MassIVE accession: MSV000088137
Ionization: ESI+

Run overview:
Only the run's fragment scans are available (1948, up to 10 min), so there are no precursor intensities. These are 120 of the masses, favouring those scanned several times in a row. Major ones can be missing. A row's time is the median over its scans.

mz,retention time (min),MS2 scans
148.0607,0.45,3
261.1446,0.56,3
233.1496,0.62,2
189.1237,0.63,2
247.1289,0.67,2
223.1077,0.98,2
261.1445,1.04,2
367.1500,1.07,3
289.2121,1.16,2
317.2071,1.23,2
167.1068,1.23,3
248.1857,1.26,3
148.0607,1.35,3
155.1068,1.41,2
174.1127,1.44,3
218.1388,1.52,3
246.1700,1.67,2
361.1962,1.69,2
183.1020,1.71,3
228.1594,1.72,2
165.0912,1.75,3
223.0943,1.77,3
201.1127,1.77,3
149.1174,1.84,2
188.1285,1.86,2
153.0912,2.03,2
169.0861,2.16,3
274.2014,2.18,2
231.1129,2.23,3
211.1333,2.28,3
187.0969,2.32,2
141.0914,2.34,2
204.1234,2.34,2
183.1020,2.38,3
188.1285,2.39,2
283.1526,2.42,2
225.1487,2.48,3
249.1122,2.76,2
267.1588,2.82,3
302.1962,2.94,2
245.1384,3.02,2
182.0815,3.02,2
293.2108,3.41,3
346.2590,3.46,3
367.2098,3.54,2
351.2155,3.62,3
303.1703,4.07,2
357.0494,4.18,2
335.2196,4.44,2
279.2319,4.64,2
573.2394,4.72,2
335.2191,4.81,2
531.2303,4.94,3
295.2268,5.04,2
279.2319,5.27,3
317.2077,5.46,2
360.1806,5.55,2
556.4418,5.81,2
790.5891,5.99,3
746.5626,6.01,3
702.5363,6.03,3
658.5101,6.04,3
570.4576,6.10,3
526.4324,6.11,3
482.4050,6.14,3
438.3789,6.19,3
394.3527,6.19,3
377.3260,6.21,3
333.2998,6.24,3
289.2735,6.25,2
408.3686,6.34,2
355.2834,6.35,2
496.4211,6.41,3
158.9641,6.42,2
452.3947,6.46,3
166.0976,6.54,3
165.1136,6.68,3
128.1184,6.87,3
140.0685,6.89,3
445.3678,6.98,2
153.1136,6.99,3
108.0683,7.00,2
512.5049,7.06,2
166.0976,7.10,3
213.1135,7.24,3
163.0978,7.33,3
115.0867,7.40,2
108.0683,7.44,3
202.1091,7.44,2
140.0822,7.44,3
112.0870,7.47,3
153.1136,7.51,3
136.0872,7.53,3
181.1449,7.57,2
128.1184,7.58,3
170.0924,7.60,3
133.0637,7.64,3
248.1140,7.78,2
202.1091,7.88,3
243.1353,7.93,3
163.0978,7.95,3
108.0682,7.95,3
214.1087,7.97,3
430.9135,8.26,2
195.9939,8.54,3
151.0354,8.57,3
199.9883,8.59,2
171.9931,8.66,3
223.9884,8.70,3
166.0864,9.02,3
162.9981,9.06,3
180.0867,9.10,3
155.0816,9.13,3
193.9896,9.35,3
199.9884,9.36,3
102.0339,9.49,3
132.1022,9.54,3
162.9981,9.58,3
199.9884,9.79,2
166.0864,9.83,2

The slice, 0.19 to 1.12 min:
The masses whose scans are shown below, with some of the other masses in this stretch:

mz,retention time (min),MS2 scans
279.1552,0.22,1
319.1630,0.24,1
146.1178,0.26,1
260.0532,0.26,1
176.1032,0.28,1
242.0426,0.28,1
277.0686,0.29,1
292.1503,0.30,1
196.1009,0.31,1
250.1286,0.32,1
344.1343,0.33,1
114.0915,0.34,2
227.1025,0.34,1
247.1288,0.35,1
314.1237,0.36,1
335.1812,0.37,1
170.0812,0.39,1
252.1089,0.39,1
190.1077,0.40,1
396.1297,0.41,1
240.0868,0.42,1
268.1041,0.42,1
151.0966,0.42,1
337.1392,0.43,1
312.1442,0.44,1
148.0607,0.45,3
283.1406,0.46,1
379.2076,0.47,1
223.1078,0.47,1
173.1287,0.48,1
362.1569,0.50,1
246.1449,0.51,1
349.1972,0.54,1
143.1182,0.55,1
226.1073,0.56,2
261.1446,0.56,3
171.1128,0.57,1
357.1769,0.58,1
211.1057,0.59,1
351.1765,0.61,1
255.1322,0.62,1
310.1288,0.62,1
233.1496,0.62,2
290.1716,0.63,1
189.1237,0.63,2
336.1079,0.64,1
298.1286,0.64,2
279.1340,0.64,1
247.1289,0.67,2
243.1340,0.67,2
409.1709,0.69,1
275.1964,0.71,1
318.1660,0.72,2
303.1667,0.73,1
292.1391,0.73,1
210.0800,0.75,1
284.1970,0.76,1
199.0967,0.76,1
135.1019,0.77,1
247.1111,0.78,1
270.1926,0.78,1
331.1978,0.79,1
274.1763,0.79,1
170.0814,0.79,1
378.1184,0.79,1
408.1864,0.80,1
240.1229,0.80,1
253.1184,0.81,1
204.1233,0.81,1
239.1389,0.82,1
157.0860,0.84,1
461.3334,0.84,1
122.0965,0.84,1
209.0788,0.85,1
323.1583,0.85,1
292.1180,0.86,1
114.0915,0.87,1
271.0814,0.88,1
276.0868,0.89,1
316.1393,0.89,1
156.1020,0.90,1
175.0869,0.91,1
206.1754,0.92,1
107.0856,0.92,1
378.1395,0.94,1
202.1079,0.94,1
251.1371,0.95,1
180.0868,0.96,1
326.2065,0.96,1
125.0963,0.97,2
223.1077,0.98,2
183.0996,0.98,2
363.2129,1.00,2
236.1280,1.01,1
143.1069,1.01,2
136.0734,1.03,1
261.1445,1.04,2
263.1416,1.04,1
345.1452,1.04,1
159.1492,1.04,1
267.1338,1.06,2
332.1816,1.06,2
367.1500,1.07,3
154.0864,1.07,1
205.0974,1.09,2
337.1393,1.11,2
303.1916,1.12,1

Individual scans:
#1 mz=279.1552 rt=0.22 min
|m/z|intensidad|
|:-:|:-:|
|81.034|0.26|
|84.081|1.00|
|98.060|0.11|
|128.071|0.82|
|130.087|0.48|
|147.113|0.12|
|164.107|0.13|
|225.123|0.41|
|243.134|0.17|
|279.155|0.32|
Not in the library, but it fragments like fructosyl-lysine (NC(CCCCNCC(=O)C(O)C(O)C(O)CO)C(=O)O) offset by -30.0106 = -CH2O. That gives C11H22N2O6 ([M+H]+). The link is tentative.
Peak assignments: 81.034 C5H5O+ | 84.081 C5H10N+ | 98.060 C5H8NO+ | 128.071 C6H10NO2+ | 130.087 C6H12NO2+ | 147.113 C6H15N2O2+ | 164.107 C10H14NO+ | 225.123 C11H17N2O3+ | 243.134 C11H19N2O4+ | 279.155 C11H23N2O6+ (precursor)

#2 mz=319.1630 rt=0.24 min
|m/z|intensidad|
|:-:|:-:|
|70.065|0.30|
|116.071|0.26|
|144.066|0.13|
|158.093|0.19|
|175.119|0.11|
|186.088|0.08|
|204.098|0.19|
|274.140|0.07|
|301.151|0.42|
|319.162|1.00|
Best ion formula, uncertain: C15H24N2NaO4+. Another ion of the same compound would help confirm this.

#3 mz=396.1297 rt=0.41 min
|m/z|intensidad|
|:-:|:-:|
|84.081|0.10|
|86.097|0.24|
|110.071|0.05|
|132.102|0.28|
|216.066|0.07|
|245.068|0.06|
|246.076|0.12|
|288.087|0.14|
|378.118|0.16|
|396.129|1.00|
Best ion formula, uncertain: C18H22NO9+.
Peak assignments: 84.081 C5H10N+ | 86.097 C5H12N+ | 132.102 C6H14NO2+ | 216.066 C12H10NO3+ | 245.068 C13H11NO4+• | 246.076 C13H12NO4+ | 288.087 C15H14NO5+ | 378.118 C18H20NO8+ | 396.129 C18H22NO9+ (precursor)

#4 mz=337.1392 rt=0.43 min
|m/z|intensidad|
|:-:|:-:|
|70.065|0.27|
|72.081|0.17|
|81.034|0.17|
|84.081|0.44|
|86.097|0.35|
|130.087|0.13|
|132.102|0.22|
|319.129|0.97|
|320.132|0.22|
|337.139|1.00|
Best ion formula, uncertain: C16H21N2O6+.
Peak assignments: 70.065 C4H8N+ | 72.081 C4H10N+ | 81.034 C5H5O+ | 84.081 C5H10N+ | 86.097 C5H12N+ | 130.087 C6H12NO2+ | 132.102 C6H14NO2+ | 319.129 C16H19N2O5+ | 337.139 C16H21N2O6+ (precursor)

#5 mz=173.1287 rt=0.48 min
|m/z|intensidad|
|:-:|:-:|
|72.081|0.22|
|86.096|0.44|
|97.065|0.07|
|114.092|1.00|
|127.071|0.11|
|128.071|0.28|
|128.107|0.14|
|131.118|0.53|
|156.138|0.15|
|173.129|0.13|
Ion formula C8H17N2O2+; adduct and structure open. Possibly formed in the source.
Peak assignments: 72.081 C4H10N+ | 86.096 C5H12N+ | 97.065 C6H9O+ | 114.092 C6H12NO+ | 128.071 C6H10NO2+ | 128.107 C7H14NO+ | 131.118 C6H15N2O+ | 173.129 C8H17N2O2+ (precursor)

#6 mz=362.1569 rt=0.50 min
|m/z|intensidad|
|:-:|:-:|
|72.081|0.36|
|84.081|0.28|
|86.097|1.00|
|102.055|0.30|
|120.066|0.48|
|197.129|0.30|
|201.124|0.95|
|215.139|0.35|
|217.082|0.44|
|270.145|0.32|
Likely formula C14H23N3O8 ([M+H]+, ion C14H24N3O8+).
Peak assignments: 72.081 C4H10N+ | 84.081 C5H10N+ | 86.097 C5H12N+ | 102.055 C4H8NO2+ | 120.066 C4H10NO3+ | 197.129 C10H17N2O2+ | 201.124 C9H17N2O3+ | 215.139 C10H19N2O3+ | 217.082 C8H13N2O5+ | 270.145 C12H20N3O4+

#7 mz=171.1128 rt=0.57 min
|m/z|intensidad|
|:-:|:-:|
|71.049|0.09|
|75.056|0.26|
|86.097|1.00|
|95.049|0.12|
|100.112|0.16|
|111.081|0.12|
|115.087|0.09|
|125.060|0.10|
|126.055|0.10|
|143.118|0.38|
Ion formula C8H15N2O2+; adduct and structure open.
Peak assignments: 71.049 C4H7O+ | 75.056 C2H7N2O+ | 86.097 C5H12N+ | 95.049 C6H7O+ | 100.112 C6H14N+ | 111.081 C7H11O+ | 115.087 C5H11N2O+ | 125.060 C7H9O2+ | 126.055 C6H8NO2+ | 143.118 C7H15N2O+

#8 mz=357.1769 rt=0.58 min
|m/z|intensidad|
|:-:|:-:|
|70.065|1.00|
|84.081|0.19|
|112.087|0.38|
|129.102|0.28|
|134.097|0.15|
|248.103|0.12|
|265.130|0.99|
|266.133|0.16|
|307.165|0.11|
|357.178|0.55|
Best ion formula, uncertain: C15H25N4O6+. Another ion of the same compound would help confirm this.
Peak assignments: 70.065 C4H8N+ | 84.081 C5H10N+ | 112.087 C5H10N3+ | 129.102 C6H13N2O+ | 134.097 C9H12N+ | 248.103 C12H14N3O3+ | 265.130 C12H17N4O3+ | 357.178 C15H25N4O6+ (precursor)

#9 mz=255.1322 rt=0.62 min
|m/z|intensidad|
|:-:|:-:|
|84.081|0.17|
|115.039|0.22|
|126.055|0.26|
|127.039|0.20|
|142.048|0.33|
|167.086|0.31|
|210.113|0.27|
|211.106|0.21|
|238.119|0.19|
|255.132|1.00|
Likely formula C10H20N2O4 ([M+Na]+, ion C10H20N2NaO4+). Likely class: Carboxylic acids and derivatives.
Peak assignments: 84.081 C5H10N+ | 115.039 C5H7O3+ | 126.055 C6H8NO2+ | 127.039 C6H7O3+ | 142.048 C4H9NNaO3+ | 211.106 C8H16N2NaO3+ | 255.132 C10H20N2NaO4+ (precursor)

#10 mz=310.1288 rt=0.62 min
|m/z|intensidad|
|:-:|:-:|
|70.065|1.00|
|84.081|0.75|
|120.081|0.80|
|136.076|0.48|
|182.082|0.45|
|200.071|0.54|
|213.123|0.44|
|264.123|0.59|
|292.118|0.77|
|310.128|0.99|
Best ion formula, uncertain: C15H20NO6+.
Peak assignments: 70.065 C4H8N+ | 84.081 C5H10N+ | 120.081 C8H10N+ | 136.076 C8H10NO+ | 182.082 C9H12NO3+ | 200.071 C12H10NO2+ | 264.123 C14H18NO4+ | 292.118 C15H18NO5+ | 310.128 C15H20NO6+ (precursor)

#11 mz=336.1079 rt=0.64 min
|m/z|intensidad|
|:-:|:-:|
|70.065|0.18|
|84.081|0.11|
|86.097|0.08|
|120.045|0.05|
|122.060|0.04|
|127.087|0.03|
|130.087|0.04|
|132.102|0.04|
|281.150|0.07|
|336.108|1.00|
Best ion formula, uncertain: C16H18NO7+. Another ion of the same compound would help confirm this.
Peak assignments: 70.065 C4H8N+ | 84.081 C5H10N+ | 86.097 C5H12N+ | 120.045 C7H6NO+ | 122.060 C7H8NO+ | 130.087 C6H12NO2+ | 336.108 C16H18NO7+ (precursor)

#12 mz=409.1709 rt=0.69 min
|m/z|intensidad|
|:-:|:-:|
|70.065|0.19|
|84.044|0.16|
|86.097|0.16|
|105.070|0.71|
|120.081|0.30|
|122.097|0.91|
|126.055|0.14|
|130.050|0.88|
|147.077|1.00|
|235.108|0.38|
By mass alone: 147.077 C5H11N2O3+, 130.050 C5H8NO3+, 126.055 C6H8NO2+, 122.097 C8H12N+, 120.081 C8H10N+, 105.070 C8H9+, 86.097 C5H12N+, 84.044 C4H6NO+, 70.065 C4H8N+. Often a marker: 120.081 (phenylalanine immonium), 86.097 (leucine or isoleucine immonium), 84.044 (glutamate or glutamine fragment); isomers are possible. Formula: undetermined. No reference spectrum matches.

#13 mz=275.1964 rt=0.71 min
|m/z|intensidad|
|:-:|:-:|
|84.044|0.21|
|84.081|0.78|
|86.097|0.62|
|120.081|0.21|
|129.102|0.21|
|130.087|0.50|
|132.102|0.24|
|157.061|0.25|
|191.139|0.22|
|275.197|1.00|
Best ion formula, uncertain: C13H27N2O4+.
Peak assignments: 84.044 C4H6NO+ | 84.081 C5H10N+ | 86.097 C5H12N+ | 120.081 C8H10N+ | 129.102 C6H13N2O+ | 130.087 C6H12NO2+ | 132.102 C6H14NO2+ | 191.139 C8H19N2O3+ | 275.197 C13H27N2O4+ (precursor)
Structure candidates for C13H26N2O4 [M+H]+, most likely first: valinoctin A, CCCCCC(N)C(O)C(=O)NC(C(=O)O)C(C)C (0.20) | something else (0.80)

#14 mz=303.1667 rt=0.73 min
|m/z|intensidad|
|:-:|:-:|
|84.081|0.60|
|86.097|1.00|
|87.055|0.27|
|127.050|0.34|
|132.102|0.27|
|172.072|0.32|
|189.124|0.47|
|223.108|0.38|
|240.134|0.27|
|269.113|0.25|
Likely formula C12H22N4O5 ([M+H]+, ion C12H23N4O5+).
Peak assignments: 84.081 C5H10N+ | 86.097 C5H12N+ | 87.055 C3H7N2O+ | 127.050 C5H7N2O2+ | 132.102 C6H14NO2+ | 172.072 C6H10N3O3+ | 189.124 C8H17N2O3+ | 223.108 C11H15N2O3+ | 240.134 C11H18N3O3+
Structure candidates for C12H22N4O5 [M+H]+, most likely first: Asn-Gly-Ile, CCC(C)C(NC(=O)CNC(=O)C(N)CC(N)=O)C(=O)O (0.11) | Asn-Gly-Leu, CC(C)CC(NC(=O)CNC(=O)C(N)CC(N)=O)C(=O)O (0.06) | something else (0.83)

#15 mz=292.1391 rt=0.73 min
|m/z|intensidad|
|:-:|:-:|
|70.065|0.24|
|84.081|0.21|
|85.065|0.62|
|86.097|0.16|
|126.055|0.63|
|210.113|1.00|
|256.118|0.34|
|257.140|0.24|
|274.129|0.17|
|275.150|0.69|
Likely formula C12H21NO7 ([M+H]+, ion C12H22NO7+).
Peak assignments: 70.065 C4H8N+ | 84.081 C5H10N+ | 85.065 C5H9O+ | 86.097 C5H12N+ | 126.055 C6H8NO2+ | 210.113 C11H16NO3+ | 256.118 C12H18NO5+ | 274.129 C12H20NO6+

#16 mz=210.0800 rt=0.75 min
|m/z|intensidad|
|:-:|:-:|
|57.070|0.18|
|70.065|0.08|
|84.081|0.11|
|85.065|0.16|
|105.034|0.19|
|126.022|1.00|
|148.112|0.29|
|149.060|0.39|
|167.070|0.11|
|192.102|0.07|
Likely formula C7H15NO4S ([M+H]+, ion C7H16NO4S+).
Peak assignments: 57.070 C4H9+ | 70.065 C4H8N+ | 84.081 C5H10N+ | 85.065 C5H9O+ | 105.034 C7H5O+ | 126.022 C2H8NO3S+
Structure candidates for C7H15NO4S [M+H]+, most likely first: Tau-C5:0, CCCCC(=O)NCCS(=O)(=O)O (in silico) (0.06) | CC(C)CC(=O)NCCS(=O)(=O)O (in silico) (0.05) | something else (0.89)

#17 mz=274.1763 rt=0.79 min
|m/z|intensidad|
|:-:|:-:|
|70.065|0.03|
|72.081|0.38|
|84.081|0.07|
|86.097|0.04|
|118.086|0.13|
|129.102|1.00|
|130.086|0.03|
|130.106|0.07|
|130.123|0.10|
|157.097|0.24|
Likely formula C12H23N3O4 ([M+H]+, ion C12H24N3O4+).
Peak assignments: 72.081 C4H10N+ | 84.081 C5H10N+ | 86.097 C5H12N+ | 118.086 C5H12NO2+ | 129.102 C6H13N2O+ | 130.123 C7H16NO+ | 157.097 C7H13N2O2+
Structure candidates for C12H23N3O4 [M+H]+, most likely first: Gly-Val-Val, CC(C)C(NC(=O)C(NC(=O)CN)C(C)C)C(=O)O (0.45) | Val-Gly-Val, CC(C)C(N)C(=O)NCC(=O)NC(C(=O)O)C(C)C (0.05) | something else (0.50)

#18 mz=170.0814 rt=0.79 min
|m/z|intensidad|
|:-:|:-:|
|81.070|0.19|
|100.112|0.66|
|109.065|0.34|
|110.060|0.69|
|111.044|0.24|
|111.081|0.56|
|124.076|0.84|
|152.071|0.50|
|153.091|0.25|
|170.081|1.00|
Ion formula C8H12NO3+; adduct and structure open.
Peak assignments: 81.070 C6H9+ | 109.065 C7H9O+ | 110.060 C6H8NO+ | 111.044 C6H7O2+ | 111.081 C7H11O+ | 124.076 C7H10NO+ | 152.071 C8H10NO2+ | 170.081 C8H12NO3+ (precursor)

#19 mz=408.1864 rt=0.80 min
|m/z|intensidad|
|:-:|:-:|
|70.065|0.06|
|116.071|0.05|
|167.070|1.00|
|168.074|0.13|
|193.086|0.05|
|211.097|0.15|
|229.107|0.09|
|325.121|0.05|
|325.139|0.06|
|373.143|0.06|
Likely formula C17H26O10 ([M+NH4]+, ion C17H30NO10+).
Peak assignments: 167.070 C9H11O3+ | 193.086 C11H13O3+ | 211.097 C11H15O4+ | 229.107 C11H17O5+
Structure candidates for C17H26O10 [M+NH4]+, most likely first: COc1cc(CC(O)CO)cc(OC)c1OC1OC(CO)C(O)C(O)C1O (0.52) | Todatriol glucoside, COc1cc(CC(O)COC2OC(CO)C(O)C(O)C2O)cc(O)c1OC (0.10) | COc1cc(CC(O)COC2OC(CO)C(O)C(O)C2O)cc(OC)c1O (0.06) | something else (0.32)

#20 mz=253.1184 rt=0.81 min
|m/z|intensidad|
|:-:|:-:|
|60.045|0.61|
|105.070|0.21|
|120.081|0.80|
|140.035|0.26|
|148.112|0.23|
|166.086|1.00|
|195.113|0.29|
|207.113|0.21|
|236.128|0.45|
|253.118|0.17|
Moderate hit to Ser-phe, NC(CO)C(=O)NC(Cc1ccccc1)C(=O)O; C12H16N2O4 as [M+H]+. The formula is firmer than the structure. Class: Organic acids and derivatives / Carboxylic acids and derivatives.
Peak assignments: 60.045 C2H6NO+ | 105.070 C8H9+ | 120.081 C8H10N+ | 166.086 C9H12NO2+ | 195.113 C10H15N2O2+ | 207.113 C11H15N2O2+ | 253.118 C12H17N2O4+ (precursor)

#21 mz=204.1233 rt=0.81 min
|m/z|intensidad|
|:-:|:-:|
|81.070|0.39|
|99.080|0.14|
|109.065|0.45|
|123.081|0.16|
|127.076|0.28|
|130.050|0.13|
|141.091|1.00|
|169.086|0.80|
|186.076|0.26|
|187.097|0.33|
Ion formula C9H18NO4+; adduct and structure open.
Peak assignments: 81.070 C6H9+ | 99.080 C6H11O+ | 109.065 C7H9O+ | 123.081 C8H11O+ | 127.076 C7H11O2+ | 141.091 C8H13O2+ | 169.086 C9H13O3+ | 187.097 C9H15O4+

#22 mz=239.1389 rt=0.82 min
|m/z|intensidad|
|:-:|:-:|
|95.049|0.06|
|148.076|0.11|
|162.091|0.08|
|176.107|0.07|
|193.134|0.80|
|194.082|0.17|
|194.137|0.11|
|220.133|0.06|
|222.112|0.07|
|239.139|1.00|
Ion formula C12H19N2O3+; adduct and structure open.
Peak assignments: 95.049 C6H7O+ | 148.076 C9H10NO+ | 162.091 C10H12NO+ | 176.107 C11H14NO+ | 193.134 C11H17N2O+ | 194.082 C10H12NO3+ | 222.112 C12H16NO3+ | 239.139 C12H19N2O3+ (precursor)

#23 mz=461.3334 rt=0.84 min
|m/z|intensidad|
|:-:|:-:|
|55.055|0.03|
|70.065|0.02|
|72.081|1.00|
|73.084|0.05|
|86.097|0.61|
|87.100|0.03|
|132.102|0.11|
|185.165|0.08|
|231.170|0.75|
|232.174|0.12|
Ion formula C22H45N4O6+; adduct and structure open. Likely class: Carboxylic acids and derivatives.
Peak assignments: 72.081 C4H10N+ | 86.097 C5H12N+ | 132.102 C6H14NO2+ | 185.165 C10H21N2O+ | 231.170 C11H23N2O3+

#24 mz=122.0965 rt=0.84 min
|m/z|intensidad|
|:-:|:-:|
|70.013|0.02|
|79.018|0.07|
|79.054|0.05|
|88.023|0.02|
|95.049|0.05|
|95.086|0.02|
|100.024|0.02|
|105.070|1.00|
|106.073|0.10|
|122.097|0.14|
Ion formula C8H12N+; adduct and structure open. Likely class: Benzene and substituted derivatives.
Peak assignments: 79.054 C6H7+ | 105.070 C8H9+ | 122.097 C8H12N+ (precursor)

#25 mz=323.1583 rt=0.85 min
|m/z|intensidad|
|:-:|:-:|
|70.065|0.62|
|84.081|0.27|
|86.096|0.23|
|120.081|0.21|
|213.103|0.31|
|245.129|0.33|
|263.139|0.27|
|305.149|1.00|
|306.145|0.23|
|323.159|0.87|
By mass alone: 120.081 C8H10N+, 86.096 C5H12N+, 84.081 C5H10N+, 70.065 C4H8N+. Often a marker: 120.081 (phenylalanine immonium), 86.096 (leucine or isoleucine immonium), 84.081 (lysine or pipecolate immonium); isomers are possible. Formula: undetermined. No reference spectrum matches.

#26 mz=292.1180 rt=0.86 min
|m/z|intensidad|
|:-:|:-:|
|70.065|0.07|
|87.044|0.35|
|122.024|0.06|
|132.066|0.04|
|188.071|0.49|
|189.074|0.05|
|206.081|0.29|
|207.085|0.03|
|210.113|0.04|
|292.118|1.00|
Best ion formula, uncertain: C15H18NO5+.
Peak assignments: 70.065 C4H8N+ | 87.044 C4H7O2+ | 122.024 C6H4NO2+ | 132.066 C5H10NO3+ | 188.071 C11H10NO2+ | 206.081 C11H12NO3+ | 210.113 C11H16NO3+ | 292.118 C15H18NO5+ (precursor)

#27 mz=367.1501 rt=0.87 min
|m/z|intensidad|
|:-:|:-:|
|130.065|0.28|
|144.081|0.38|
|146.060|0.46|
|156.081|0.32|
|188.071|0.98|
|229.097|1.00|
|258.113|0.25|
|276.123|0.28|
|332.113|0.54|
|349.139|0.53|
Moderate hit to 1-beta-D-Glucopyranosyl-L-tryptophan, NC(Cc1cn(C2OC(CO)C(O)C(O)C2O)c2ccccc12)C(=O)O; C17H22N2O7 as [M+H]+. The formula is firmer than the structure.
Peak assignments: 130.065 C9H8N+ | 144.081 C10H10N+ | 146.060 C9H8NO+ | 156.081 C11H10N+ | 188.071 C11H10NO2+ | 229.097 C13H13N2O2+ | 258.113 C15H16NO3+ | 276.123 C15H18NO4+ | 332.113 C17H18NO6+

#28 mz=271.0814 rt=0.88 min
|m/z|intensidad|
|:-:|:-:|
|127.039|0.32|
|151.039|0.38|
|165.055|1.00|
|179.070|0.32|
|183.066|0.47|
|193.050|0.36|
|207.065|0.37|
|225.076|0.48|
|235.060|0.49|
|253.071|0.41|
Precursor ion composition C12H15O7+; no structure assigned.
Peak assignments: 127.039 C6H7O3+ | 151.039 C8H7O3+ | 165.055 C9H9O3+ | 179.070 C10H11O3+ | 183.066 C9H11O4+ | 193.050 C10H9O4+ | 207.065 C11H11O4+ | 225.076 C11H13O5+ | 235.060 C12H11O5+ | 253.071 C12H13O6+

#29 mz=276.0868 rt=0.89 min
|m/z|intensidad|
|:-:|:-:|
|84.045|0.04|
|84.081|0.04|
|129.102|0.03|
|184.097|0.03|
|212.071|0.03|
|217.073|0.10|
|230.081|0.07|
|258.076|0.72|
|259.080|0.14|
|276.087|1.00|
Likely formula C14H13NO5 ([M+H]+, ion C14H14NO5+).
Peak assignments: 84.045 C4H6NO+ | 217.073 C12H11NO3+• | 230.081 C13H12NO3+ | 258.076 C14H12NO4+ | 276.087 C14H14NO5+ (precursor)

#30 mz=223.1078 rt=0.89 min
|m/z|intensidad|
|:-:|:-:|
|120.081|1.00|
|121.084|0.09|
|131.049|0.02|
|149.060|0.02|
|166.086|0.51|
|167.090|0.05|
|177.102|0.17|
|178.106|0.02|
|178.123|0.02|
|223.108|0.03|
Level 2: Glycyl-L-phenylalanine | C11H14N2O3 | [M+H]+ | C(Cc1ccccc1)(NC(=O)CN)C(=O)O A positional isomer or stereoisomer could give the same spectrum. Compound class: Organic acids and derivatives > Carboxylic acids and derivatives.
Peak assignments: 120.081 C8H10N+ phenylalanine immonium | 131.049 C9H7O+ | 149.060 C9H9O2+ | 166.086 C9H12NO2+ | 177.102 C10H13N2O+ | 223.108 C11H15N2O3+ (precursor)

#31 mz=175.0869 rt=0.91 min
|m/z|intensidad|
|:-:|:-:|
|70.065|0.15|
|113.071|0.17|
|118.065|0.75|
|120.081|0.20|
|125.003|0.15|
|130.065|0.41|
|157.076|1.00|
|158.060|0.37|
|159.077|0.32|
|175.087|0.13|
Likely formula C10H10N2O ([M+H]+, ion C10H11N2O+).
Peak assignments: 70.065 C4H8N+ | 118.065 C8H8N+ | 120.081 C8H10N+ | 130.065 C9H8N+ | 157.076 C10H9N2+ | 158.060 C10H8NO+ | 175.087 C10H11N2O+ (precursor)
Structure candidates for C10H10N2O [M+H]+, most likely first: 2-amino-1-(1H-indol-3-yl)ethanone, NCC(=O)c1c[nH]c2ccccc12 (0.33) | something else (0.67)

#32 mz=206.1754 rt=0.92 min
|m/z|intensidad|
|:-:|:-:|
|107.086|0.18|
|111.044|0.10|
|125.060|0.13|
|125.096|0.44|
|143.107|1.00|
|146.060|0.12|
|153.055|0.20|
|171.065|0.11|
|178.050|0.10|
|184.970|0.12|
Likely formula C10H20O3 ([M+NH4]+, ion C10H24NO3+).
Peak assignments: 107.086 C8H11+ | 125.096 C8H13O+ | 143.107 C8H15O2+

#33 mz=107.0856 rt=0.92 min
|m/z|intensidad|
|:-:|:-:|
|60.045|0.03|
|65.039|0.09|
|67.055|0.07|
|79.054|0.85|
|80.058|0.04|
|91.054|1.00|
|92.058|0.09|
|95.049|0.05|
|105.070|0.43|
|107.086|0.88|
Ion formula C8H11+; adduct and structure open.
Peak assignments: 65.039 C5H5+ | 67.055 C5H7+ | 79.054 C6H7+ | 91.054 C7H7+ | 107.086 C8H11+ (precursor)

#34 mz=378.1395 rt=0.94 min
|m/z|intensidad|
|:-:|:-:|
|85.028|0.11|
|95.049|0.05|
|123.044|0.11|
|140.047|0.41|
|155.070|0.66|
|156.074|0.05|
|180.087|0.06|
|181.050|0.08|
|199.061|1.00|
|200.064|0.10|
Glucosyringic acid, COc1cc(C(=O)O)cc(OC)c1OC1OC(CO)C(O)C(O)C1O or a close isomer (C15H20O10, [M+NH4]+). Likely class: Tannins.
Peak assignments: 85.028 C4H5O2+ | 95.049 C6H7O+ | 123.044 C7H7O2+ | 140.047 C7H8O3+• | 155.070 C8H11O3+ | 180.087 C6H14NO5+ | 181.050 C9H9O4+ | 199.061 C9H11O5+
Structure candidates for C15H20O10 [M+NH4]+, most likely first: Glucosyringic acid, COc1cc(C(=O)O)cc(OC)c1OC1OC(CO)C(O)C(O)C1O (0.40) | Benzoic acid + 1O, 2MeO, O-Hex, COc1cc(C(=O)OC2OC(CO)C(O)C(O)C2O)cc(OC)c1O (0.12) | something else (0.48)

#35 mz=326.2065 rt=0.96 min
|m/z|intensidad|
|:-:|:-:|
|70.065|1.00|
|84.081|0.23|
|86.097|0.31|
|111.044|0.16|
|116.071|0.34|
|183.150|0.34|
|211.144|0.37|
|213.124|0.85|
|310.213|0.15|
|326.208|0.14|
Tentatively Ile-Pro-Pro, CCC(C)C(N)C(=O)N1CCCC1C(=O)N1CCCC1C(=O)O or a related isomer (C16H27N3O4, [M+H]+).
Peak assignments: 70.065 C4H8N+ | 84.081 C5H10N+ | 86.097 C5H12N+ | 111.044 C6H7O2+ | 116.071 C5H10NO2+ | 183.150 C10H19N2O+ | 211.144 C11H19N2O2+ | 213.124 C10H17N2O3+ | 326.208 C16H28N3O4+ (precursor)

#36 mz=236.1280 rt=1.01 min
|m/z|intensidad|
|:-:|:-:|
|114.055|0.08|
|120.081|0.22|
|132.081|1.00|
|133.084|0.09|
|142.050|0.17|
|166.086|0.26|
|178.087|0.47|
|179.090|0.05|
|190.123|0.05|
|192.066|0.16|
Ion formula C13H18NO3+; adduct and structure open.
Peak assignments: 114.055 C5H8NO2+ | 120.081 C8H10N+ | 132.081 C9H10N+ | 142.050 C6H8NO3+ | 166.086 C9H12NO2+ | 178.087 C10H12NO2+ | 190.123 C12H16NO+ | 192.066 C10H10NO3+

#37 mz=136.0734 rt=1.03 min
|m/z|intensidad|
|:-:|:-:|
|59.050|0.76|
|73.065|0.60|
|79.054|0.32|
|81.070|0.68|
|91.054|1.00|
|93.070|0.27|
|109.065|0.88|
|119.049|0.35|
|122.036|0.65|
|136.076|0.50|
Best ion formula, uncertain: C8H10NO+.
Peak assignments: 59.050 C3H7O+ | 79.054 C6H7+ | 81.070 C6H9+ | 91.054 C7H7+ | 93.070 C7H9+ | 109.065 C7H9O+ | 119.049 C8H7O+ | 136.076 C8H10NO+ (precursor)

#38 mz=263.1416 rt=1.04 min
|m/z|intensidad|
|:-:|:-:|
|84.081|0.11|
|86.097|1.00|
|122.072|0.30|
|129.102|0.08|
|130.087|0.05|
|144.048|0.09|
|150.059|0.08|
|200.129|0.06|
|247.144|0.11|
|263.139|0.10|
[M+H]+ of C11H22N2O3S. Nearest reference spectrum H-Ile-Met-OH, CCC(C)C(N)C(=O)NC(CCSC)C(=O)O; the fit is partial, so an isomer is as likely. Alternative with the same formula: Leu-met (CSCCC(NC(=O)C(N)CC(C)C)C(=O)O). (Organic acids and derivatives / Carboxylic acids and derivatives).
Peak assignments: 84.081 C5H10N+ | 86.097 C5H12N+ | 129.102 C6H13N2O+ | 130.087 C6H12NO2+ | 144.048 C6H10NOS+ | 150.059 C5H12NO2S+

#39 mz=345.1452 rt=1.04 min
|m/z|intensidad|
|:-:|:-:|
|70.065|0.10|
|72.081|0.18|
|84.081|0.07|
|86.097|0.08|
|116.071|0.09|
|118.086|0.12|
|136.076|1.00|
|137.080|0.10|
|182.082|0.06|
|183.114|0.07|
Tentatively Tyr-Tyr, NC(Cc1ccc(O)cc1)C(=O)NC(Cc1ccc(O)cc1)C(=O)O or a related isomer (C18H20N2O5, [M+H]+). Likely class: Carboxylic acids and derivatives.
Peak assignments: 70.065 C4H8N+ | 72.081 C4H10N+ | 84.081 C5H10N+ | 86.097 C5H12N+ | 116.071 C5H10NO2+ | 118.086 C5H12NO2+ | 136.076 C8H10NO+ | 182.082 C9H12NO3+ | 183.114 C9H15N2O2+

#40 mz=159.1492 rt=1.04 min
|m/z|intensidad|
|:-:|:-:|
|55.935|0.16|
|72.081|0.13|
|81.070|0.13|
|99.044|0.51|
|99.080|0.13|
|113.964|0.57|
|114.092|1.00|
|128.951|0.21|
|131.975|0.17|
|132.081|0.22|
Likely formula C8H18N2O ([M+H]+, ion C8H19N2O+). Some main peaks are unassigned, so the spectrum may be mixed.

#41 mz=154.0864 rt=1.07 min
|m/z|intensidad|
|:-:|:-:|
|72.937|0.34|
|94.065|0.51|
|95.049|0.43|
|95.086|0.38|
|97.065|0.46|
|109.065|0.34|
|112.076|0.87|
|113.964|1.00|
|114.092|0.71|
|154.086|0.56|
Best ion formula, uncertain: C8H12NO2+.
Peak assignments: 94.065 C6H8N+ | 95.049 C6H7O+ | 95.086 C7H11+ | 97.065 C6H9O+ | 109.065 C7H9O+ | 112.076 C6H10NO+ | 154.086 C8H12NO2+ (precursor)

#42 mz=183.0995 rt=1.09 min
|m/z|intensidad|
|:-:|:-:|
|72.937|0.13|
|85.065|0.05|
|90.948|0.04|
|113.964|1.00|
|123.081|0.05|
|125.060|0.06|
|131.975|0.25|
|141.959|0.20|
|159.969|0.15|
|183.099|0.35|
Likely inorganic or metal-containing ion. This scan alone may not settle the call.

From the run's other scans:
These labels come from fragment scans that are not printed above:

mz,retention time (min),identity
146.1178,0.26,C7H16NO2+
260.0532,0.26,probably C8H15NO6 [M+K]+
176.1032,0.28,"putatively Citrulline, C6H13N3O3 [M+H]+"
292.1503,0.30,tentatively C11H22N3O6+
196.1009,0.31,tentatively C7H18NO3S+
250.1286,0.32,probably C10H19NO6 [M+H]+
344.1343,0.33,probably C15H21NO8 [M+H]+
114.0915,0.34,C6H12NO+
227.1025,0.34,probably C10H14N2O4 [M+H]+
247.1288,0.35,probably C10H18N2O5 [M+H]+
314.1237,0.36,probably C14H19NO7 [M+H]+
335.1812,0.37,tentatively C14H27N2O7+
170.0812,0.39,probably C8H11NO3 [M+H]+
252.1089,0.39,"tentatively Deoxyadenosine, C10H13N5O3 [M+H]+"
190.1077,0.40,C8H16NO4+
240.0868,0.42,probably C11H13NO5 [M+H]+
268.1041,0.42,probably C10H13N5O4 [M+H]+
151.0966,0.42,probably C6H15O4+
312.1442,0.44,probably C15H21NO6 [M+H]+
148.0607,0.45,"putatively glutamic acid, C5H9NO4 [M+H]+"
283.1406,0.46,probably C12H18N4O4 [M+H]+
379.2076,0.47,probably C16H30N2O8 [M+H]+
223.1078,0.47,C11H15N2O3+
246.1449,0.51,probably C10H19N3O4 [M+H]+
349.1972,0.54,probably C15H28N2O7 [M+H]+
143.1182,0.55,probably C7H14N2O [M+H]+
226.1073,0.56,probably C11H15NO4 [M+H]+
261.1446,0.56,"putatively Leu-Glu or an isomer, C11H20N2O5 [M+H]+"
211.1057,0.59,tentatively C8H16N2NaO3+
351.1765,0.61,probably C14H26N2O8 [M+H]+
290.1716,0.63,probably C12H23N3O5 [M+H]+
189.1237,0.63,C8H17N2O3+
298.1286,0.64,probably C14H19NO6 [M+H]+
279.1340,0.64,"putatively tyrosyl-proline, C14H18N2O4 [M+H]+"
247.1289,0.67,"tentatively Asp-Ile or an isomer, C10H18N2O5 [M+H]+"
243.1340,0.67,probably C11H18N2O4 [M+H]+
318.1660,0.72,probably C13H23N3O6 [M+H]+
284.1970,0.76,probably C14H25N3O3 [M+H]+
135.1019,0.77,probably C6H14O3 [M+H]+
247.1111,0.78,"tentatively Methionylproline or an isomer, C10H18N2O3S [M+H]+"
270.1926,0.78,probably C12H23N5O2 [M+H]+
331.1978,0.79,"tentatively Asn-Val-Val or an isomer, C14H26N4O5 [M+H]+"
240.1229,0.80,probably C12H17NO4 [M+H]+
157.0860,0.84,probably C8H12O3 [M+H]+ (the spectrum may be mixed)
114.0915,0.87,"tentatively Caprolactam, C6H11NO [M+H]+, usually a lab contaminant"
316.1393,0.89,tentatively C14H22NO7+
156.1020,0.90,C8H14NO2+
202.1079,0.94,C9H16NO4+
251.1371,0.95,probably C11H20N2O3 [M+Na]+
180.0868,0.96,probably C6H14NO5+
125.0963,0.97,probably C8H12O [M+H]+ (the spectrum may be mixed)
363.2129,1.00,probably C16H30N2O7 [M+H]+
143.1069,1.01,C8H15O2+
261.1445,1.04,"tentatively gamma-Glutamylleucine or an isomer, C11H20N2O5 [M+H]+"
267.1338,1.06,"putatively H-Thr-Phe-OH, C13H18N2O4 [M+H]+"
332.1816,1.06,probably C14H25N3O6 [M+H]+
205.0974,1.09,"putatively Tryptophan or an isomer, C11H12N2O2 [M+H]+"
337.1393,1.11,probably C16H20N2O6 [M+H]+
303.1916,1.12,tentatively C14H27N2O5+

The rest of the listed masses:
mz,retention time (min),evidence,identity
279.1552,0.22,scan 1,probably C11H22N2O6 [M+H]+
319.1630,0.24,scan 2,tentatively C15H24N2NaO4+
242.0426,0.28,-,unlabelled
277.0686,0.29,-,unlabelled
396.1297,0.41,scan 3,tentatively C18H22NO9+
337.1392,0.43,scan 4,tentatively C16H21N2O6+
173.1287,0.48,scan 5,C8H17N2O2+
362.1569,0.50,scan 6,probably C14H23N3O8 [M+H]+
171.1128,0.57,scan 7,C8H15N2O2+
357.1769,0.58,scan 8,tentatively C15H25N4O6+
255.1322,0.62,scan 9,probably C10H20N2O4 [M+Na]+
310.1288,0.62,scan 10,tentatively C15H20NO6+
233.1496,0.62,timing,probably [M+H]+ of the molecule that gives 255.1322 (C10H20N2O4)
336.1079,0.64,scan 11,tentatively C16H18NO7+
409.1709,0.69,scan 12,unlabelled
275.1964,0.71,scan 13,tentatively C13H27N2O4+
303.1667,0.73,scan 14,probably C12H22N4O5 [M+H]+
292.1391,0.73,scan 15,probably C12H21NO7 [M+H]+
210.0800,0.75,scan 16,probably C7H15NO4S [M+H]+
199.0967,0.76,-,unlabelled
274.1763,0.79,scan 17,probably C12H23N3O4 [M+H]+
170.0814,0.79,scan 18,C8H12NO3+
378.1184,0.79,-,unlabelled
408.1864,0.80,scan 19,probably C17H26O10 [M+NH4]+
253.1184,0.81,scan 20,"tentatively Ser-phe or an isomer, C12H16N2O4 [M+H]+"
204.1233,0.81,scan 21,C9H18NO4+
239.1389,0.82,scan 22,C12H19N2O3+
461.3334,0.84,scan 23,C22H45N4O6+
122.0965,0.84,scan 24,C8H12N+
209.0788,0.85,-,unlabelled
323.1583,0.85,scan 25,unlabelled
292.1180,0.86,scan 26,tentatively C15H18NO5+
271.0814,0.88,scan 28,C12H15O7+
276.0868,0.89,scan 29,probably C14H13NO5 [M+H]+
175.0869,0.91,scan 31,probably C10H10N2O [M+H]+
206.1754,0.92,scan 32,probably C10H20O3 [M+NH4]+
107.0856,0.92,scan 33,C8H11+
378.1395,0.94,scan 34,"Glucosyringic acid or an isomer, C15H20O10 [M+NH4]+"
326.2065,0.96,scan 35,"tentatively Ile-Pro-Pro or an isomer, C16H27N3O4 [M+H]+"
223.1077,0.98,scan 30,"putatively Glycyl-L-phenylalanine, C11H14N2O3 [M+H]+"
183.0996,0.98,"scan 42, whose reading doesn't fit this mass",unlabelled
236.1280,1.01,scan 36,C13H18NO3+
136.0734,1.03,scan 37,tentatively C8H10NO+
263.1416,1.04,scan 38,"tentatively H-Ile-Met-OH or an isomer, C11H22N2O3S [M+H]+"
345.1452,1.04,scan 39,"tentatively Tyr-Tyr or an isomer, C18H20N2O5 [M+H]+"
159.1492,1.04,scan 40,probably C8H18N2O [M+H]+ (the spectrum may be mixed)
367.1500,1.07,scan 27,"tentatively 1-beta-D-Glucopyranosyl-L-tryptophan or an isomer, C17H22N2O7 [M+H]+"
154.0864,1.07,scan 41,tentatively C8H12NO2+

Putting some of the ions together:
- At 0.62 min, 2 masses probably come from one molecule, C10H20N2O4: 255.1322 [M+Na]+ and 233.1496 [M+H]+.